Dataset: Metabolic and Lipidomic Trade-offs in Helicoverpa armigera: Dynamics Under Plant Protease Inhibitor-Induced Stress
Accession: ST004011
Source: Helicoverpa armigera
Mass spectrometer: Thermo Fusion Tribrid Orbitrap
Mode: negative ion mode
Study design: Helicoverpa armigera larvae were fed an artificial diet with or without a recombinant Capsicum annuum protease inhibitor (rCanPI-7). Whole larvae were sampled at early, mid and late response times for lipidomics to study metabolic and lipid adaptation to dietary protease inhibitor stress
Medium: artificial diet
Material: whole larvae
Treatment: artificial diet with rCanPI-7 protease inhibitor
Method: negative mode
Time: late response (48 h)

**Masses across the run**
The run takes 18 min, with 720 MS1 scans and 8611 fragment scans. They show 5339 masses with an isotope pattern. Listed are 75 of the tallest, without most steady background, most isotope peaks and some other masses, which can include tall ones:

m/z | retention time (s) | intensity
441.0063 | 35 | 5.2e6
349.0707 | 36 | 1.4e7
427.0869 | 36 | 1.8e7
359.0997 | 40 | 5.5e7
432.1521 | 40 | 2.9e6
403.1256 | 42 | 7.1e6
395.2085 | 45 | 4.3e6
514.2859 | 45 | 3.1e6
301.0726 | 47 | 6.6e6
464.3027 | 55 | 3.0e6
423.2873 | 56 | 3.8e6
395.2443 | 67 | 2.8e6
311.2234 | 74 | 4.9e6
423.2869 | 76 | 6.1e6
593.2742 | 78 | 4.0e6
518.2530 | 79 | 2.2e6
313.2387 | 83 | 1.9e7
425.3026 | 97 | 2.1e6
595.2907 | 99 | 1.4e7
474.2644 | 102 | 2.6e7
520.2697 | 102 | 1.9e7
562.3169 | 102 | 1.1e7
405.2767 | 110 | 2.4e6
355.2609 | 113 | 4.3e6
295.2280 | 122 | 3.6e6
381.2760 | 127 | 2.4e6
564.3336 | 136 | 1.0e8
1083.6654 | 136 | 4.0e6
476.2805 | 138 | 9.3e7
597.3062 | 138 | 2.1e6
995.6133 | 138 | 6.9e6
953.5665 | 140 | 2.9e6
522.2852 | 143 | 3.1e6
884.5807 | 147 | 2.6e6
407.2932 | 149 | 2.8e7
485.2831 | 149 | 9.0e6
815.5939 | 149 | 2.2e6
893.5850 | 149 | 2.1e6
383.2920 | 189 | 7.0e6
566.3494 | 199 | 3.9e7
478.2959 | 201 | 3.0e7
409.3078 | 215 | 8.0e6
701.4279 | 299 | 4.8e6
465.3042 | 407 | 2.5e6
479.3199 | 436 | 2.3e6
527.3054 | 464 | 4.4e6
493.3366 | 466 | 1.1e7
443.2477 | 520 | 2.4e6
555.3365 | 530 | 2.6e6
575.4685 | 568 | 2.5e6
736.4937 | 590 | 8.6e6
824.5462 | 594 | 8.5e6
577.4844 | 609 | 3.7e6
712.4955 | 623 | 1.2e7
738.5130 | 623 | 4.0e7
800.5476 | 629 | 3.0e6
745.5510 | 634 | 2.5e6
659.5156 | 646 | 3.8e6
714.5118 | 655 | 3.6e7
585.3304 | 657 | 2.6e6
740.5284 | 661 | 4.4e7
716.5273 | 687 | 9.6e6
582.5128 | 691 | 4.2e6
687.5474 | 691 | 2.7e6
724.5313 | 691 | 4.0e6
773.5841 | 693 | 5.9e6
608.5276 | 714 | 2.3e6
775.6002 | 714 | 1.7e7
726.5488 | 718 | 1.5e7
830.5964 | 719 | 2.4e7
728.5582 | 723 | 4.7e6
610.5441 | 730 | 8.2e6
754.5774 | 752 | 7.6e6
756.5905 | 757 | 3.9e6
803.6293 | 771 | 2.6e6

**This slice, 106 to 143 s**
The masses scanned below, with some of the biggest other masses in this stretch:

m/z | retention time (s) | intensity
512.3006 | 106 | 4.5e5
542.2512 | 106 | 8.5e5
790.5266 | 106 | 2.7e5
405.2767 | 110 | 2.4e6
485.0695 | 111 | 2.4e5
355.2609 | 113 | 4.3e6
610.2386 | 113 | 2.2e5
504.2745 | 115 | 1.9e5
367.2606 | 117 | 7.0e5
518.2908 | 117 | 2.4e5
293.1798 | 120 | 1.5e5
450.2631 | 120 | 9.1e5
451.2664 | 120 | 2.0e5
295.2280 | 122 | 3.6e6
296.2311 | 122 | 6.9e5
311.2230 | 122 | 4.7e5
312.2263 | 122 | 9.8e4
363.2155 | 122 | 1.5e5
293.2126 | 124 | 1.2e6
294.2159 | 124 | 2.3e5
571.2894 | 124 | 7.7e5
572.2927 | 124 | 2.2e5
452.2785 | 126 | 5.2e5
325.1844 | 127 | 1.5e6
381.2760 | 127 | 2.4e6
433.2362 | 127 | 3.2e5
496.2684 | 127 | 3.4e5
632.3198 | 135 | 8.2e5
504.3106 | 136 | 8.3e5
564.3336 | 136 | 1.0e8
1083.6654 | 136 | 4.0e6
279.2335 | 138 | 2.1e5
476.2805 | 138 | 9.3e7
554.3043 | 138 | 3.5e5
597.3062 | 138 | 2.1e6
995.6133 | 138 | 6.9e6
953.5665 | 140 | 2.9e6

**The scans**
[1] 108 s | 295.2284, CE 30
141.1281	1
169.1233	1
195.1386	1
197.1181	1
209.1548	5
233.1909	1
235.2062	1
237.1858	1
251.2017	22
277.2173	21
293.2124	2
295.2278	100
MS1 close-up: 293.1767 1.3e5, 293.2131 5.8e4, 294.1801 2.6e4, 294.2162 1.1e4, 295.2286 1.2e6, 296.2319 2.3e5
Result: Ion formula C18H31O3-; adduct and structure open. (p = 1.00).
Peak formulas, by exact mass:
m/z 295.2278 C18H31O3- (precursor)
m/z 277.2173 C18H29O2- loss of H2O
m/z 251.2017 C16H27O2- loss of C2H4O
m/z 209.1548 C13H21O2- loss of C5H10O
m/z 169.1233 C10H17O2- loss of C8H14O

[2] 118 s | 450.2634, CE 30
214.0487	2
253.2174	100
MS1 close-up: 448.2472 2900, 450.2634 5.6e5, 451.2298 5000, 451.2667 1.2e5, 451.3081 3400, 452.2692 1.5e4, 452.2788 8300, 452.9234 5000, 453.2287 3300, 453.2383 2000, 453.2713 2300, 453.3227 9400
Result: Tentatively the lipid LPE 16:1 (C21H42NO7P, [M-H]-). (p = 0.64).
Peak formulas, by exact mass:
m/z 253.2174 C16H29O2- loss of C5H12NO5P

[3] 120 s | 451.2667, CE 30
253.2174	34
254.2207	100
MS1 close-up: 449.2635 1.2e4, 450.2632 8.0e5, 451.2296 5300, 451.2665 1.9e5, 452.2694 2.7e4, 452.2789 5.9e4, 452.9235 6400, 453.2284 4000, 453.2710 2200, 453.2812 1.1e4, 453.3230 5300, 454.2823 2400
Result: Ion formula C21H41NO7P-; adduct and structure open. What was isolated is the M+1 isotope of that ion.

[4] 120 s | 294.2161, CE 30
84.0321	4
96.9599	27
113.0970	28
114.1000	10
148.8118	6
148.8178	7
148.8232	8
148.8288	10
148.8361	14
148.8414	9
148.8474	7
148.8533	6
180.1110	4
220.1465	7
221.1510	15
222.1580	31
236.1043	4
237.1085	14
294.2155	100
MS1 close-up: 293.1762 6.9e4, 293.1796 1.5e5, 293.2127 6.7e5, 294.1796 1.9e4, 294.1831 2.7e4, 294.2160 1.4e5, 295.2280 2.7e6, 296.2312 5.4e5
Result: Ion formula C18H29O3-; adduct and structure open. What was isolated is the M+1 isotope of that ion.

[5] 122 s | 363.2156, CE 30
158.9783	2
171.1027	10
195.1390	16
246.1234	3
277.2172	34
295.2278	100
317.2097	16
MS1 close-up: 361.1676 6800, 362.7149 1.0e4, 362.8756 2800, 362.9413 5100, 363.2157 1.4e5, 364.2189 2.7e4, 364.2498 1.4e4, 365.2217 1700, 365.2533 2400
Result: Ion formula C19H32NaO5-; adduct and structure open. This ion alone may not settle the call. (p = 0.98).
Peak formulas, by exact mass:
m/z 317.2097 C18H30NaO3- loss of CH2O2
m/z 295.2278 C18H31O3- loss of CHNaO2
m/z 277.2172 C18H29O2- loss of CH3NaO3
m/z 195.1390 C12H19O2- loss of C7H13NaO3
m/z 171.1027 C9H15O3- loss of C10H17NaO2

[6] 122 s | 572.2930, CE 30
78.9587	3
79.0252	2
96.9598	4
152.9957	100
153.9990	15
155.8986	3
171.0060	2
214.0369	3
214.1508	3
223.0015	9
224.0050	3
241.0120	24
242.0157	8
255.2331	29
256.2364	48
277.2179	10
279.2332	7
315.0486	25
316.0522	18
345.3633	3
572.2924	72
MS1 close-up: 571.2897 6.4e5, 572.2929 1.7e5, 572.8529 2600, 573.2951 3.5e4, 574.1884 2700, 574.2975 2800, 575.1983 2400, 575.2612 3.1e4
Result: Ion formula C25H48O12P-; adduct and structure open. (p = 0.98) Likely class: Glycerophospholipids. What was isolated is the M+1 isotope of that ion.

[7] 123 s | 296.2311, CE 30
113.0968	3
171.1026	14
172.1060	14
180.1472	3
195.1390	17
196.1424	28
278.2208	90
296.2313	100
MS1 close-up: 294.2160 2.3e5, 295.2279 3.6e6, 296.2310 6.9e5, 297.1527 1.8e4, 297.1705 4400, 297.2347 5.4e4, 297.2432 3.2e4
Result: Ion formula probably C18H31O3-. What was isolated is the M+1 isotope of that ion.

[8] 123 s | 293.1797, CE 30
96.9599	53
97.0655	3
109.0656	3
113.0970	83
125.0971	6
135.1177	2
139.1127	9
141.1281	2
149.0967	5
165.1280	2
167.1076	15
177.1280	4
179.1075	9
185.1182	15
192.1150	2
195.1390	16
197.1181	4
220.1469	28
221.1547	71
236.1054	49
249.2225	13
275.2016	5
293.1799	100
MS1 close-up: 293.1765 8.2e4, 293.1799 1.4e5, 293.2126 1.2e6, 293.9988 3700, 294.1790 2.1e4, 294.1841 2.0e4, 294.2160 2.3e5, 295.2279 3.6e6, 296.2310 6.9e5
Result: Tentatively Myristyl sulfate, CCCCCCCCCCCCCCOS(=O)(=O)O or a related isomer (C14H30O4S, [M-H]-). (p = 0.58) The spectrum may be mixed.
Peak formulas, by exact mass:
m/z 293.1799 C14H29O4S- (precursor)
m/z 221.1547 C14H21O2-
m/z 197.1181 C11H17O3-
m/z 195.1390 C12H19O2-
m/z 185.1182 C10H17O3-
m/z 179.1075 C11H15O2-
m/z 177.1280 C12H17O-
m/z 149.0967 C10H13O-
m/z 139.1127 C9H15O-
m/z 125.0971 C8H13O-
m/z 113.0970 C7H13O- loss of C7H16O3S
m/z 96.9599 HO4S- loss of C14H28

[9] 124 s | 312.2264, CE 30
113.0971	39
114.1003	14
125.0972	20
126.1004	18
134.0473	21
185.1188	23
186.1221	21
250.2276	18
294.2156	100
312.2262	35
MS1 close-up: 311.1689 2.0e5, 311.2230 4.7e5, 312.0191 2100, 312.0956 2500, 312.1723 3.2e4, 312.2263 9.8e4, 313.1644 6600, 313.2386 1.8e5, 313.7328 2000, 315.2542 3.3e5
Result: Ion formula C18H31O4-; adduct and structure open. What was isolated is the M+1 isotope of that ion.

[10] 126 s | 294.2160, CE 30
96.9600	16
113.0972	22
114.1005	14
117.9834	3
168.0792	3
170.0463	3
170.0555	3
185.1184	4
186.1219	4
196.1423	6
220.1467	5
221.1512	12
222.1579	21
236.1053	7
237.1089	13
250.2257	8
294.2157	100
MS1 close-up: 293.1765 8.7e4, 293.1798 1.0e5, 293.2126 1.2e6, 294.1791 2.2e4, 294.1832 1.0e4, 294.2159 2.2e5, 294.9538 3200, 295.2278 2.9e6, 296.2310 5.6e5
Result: Ion formula C18H29O3-; adduct and structure open. What was isolated is the M+1 isotope of that ion.

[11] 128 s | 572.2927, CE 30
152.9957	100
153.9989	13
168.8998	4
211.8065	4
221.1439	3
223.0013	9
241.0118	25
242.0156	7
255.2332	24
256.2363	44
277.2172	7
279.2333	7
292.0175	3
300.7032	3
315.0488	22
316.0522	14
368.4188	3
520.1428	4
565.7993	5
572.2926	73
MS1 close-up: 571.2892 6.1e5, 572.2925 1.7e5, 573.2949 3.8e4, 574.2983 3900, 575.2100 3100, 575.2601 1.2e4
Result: Ion formula C25H48O12P-; adduct and structure open. What was isolated is the M+1 isotope of that ion. (p = 0.98)

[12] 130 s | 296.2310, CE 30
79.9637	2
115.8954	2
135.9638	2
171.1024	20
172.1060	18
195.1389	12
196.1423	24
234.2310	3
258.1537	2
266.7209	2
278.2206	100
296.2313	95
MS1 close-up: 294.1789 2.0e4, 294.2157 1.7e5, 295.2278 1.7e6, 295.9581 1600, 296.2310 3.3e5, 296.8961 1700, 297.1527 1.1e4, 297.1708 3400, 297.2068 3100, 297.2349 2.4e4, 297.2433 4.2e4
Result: Ion formula C18H31O3-; adduct and structure open. What was isolated is the M+1 isotope of that ion.

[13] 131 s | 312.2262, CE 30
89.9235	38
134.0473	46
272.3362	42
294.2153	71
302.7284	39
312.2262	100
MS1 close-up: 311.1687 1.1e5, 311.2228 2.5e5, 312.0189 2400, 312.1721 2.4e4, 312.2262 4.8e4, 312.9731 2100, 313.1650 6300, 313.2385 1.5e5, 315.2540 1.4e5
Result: Ion formula C18H31O4-; adduct and structure open. What was isolated is the M+1 isotope of that ion.

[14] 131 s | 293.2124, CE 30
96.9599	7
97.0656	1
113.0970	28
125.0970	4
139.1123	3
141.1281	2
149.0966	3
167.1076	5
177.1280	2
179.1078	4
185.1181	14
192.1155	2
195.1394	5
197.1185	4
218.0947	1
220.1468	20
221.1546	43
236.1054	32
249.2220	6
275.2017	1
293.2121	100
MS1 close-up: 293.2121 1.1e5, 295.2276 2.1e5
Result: Tentatively the lipid FA 18:3;O (C18H30O3, [M-H]-). (p = 0.50).
Peak formulas, by exact mass:
m/z 293.2121 C18H29O3- (precursor)
m/z 249.2220 C17H29O- loss of CO2
m/z 221.1546 C14H21O2- loss of C4H8O
m/z 220.1468 C14H20O2-•
m/z 197.1185 C11H17O3- loss of C7H12
m/z 195.1394 C12H19O2- loss of C6H10O
m/z 185.1181 C10H17O3- loss of C8H12
m/z 179.1078 C11H15O2- loss of C7H14O
m/z 177.1280 C12H17O- loss of C6H12O2
m/z 167.1076 C10H15O2- loss of C8H14O
m/z 149.0966 C10H13O- loss of C8H16O2
m/z 141.1281 C9H17O- loss of C9H12O2
m/z 139.1123 C9H15O- loss of C9H14O2
m/z 125.0970 C8H13O- loss of C10H16O2
m/z 113.0970 C7H13O- loss of C11H16O2

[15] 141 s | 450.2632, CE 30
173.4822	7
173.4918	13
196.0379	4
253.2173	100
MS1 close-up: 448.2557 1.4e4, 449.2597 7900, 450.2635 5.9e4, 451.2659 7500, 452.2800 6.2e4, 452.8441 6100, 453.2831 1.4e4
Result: Likely the lipid LPE 16:1 (C21H42NO7P, [M-H]-). (p = 0.81).
Peak formulas, by exact mass:
m/z 253.2173 C16H29O2- loss of C5H12NO5P
m/z 196.0379 C5H11NO5P-

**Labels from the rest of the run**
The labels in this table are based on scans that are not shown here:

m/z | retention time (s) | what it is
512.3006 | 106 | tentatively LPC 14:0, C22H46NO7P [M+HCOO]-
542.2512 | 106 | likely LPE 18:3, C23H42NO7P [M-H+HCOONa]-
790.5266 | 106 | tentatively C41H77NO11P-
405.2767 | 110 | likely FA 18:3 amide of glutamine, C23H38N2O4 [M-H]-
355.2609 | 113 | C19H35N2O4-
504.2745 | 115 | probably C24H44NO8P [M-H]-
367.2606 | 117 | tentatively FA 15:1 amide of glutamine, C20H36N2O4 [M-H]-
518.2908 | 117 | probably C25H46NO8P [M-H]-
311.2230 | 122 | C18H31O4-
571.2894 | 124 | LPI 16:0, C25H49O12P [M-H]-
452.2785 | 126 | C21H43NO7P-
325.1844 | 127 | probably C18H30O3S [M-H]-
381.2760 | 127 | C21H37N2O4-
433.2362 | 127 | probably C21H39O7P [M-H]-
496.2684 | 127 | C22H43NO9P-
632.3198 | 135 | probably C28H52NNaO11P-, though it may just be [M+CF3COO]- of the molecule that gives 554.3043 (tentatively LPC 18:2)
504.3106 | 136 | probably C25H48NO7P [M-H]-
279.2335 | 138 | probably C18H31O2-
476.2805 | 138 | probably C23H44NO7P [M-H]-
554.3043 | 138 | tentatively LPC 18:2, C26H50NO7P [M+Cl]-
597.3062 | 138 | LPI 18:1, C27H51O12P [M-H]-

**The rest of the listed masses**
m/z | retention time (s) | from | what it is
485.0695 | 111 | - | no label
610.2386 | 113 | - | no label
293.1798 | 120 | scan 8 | tentatively Myristyl sulfate or an isomer, C14H30O4S [M-H]- (the spectrum may be mixed), usually a lab contaminant
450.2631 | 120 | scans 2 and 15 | likely LPE 16:1, C21H42NO7P [M-H]-
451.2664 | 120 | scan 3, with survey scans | probably an isotope peak of 450.2631
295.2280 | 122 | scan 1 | C18H31O3-
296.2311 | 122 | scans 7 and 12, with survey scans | probably an isotope peak of 295.2280
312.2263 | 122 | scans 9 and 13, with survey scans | probably an isotope peak of 311.2230
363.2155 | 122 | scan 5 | probably C19H32NaO5-
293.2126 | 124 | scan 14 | tentatively FA 18:3;O, C18H30O3 [M-H]-
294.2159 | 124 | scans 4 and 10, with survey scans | probably an isotope peak of 293.2126
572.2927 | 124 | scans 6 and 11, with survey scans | probably an isotope peak of 571.2894
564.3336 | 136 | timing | probably [M+HCOO]- of the molecule that gives 554.3043 (tentatively LPC 18:2)
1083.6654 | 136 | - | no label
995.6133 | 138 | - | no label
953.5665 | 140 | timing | probably [2M-H]- of the molecule that gives 476.2805 (C23H44NO7P)

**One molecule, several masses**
- At 138 s, 2 masses probably come from one molecule, tentatively LPC 18:2 (C26H50NO7P): 554.3043 [M+Cl]- and 564.3336 [M+HCOO]-.
- At 138 s, 2 masses probably come from one molecule, C23H44NO7P: 476.2805 [M-H]- and 953.5665 [2M-H]-.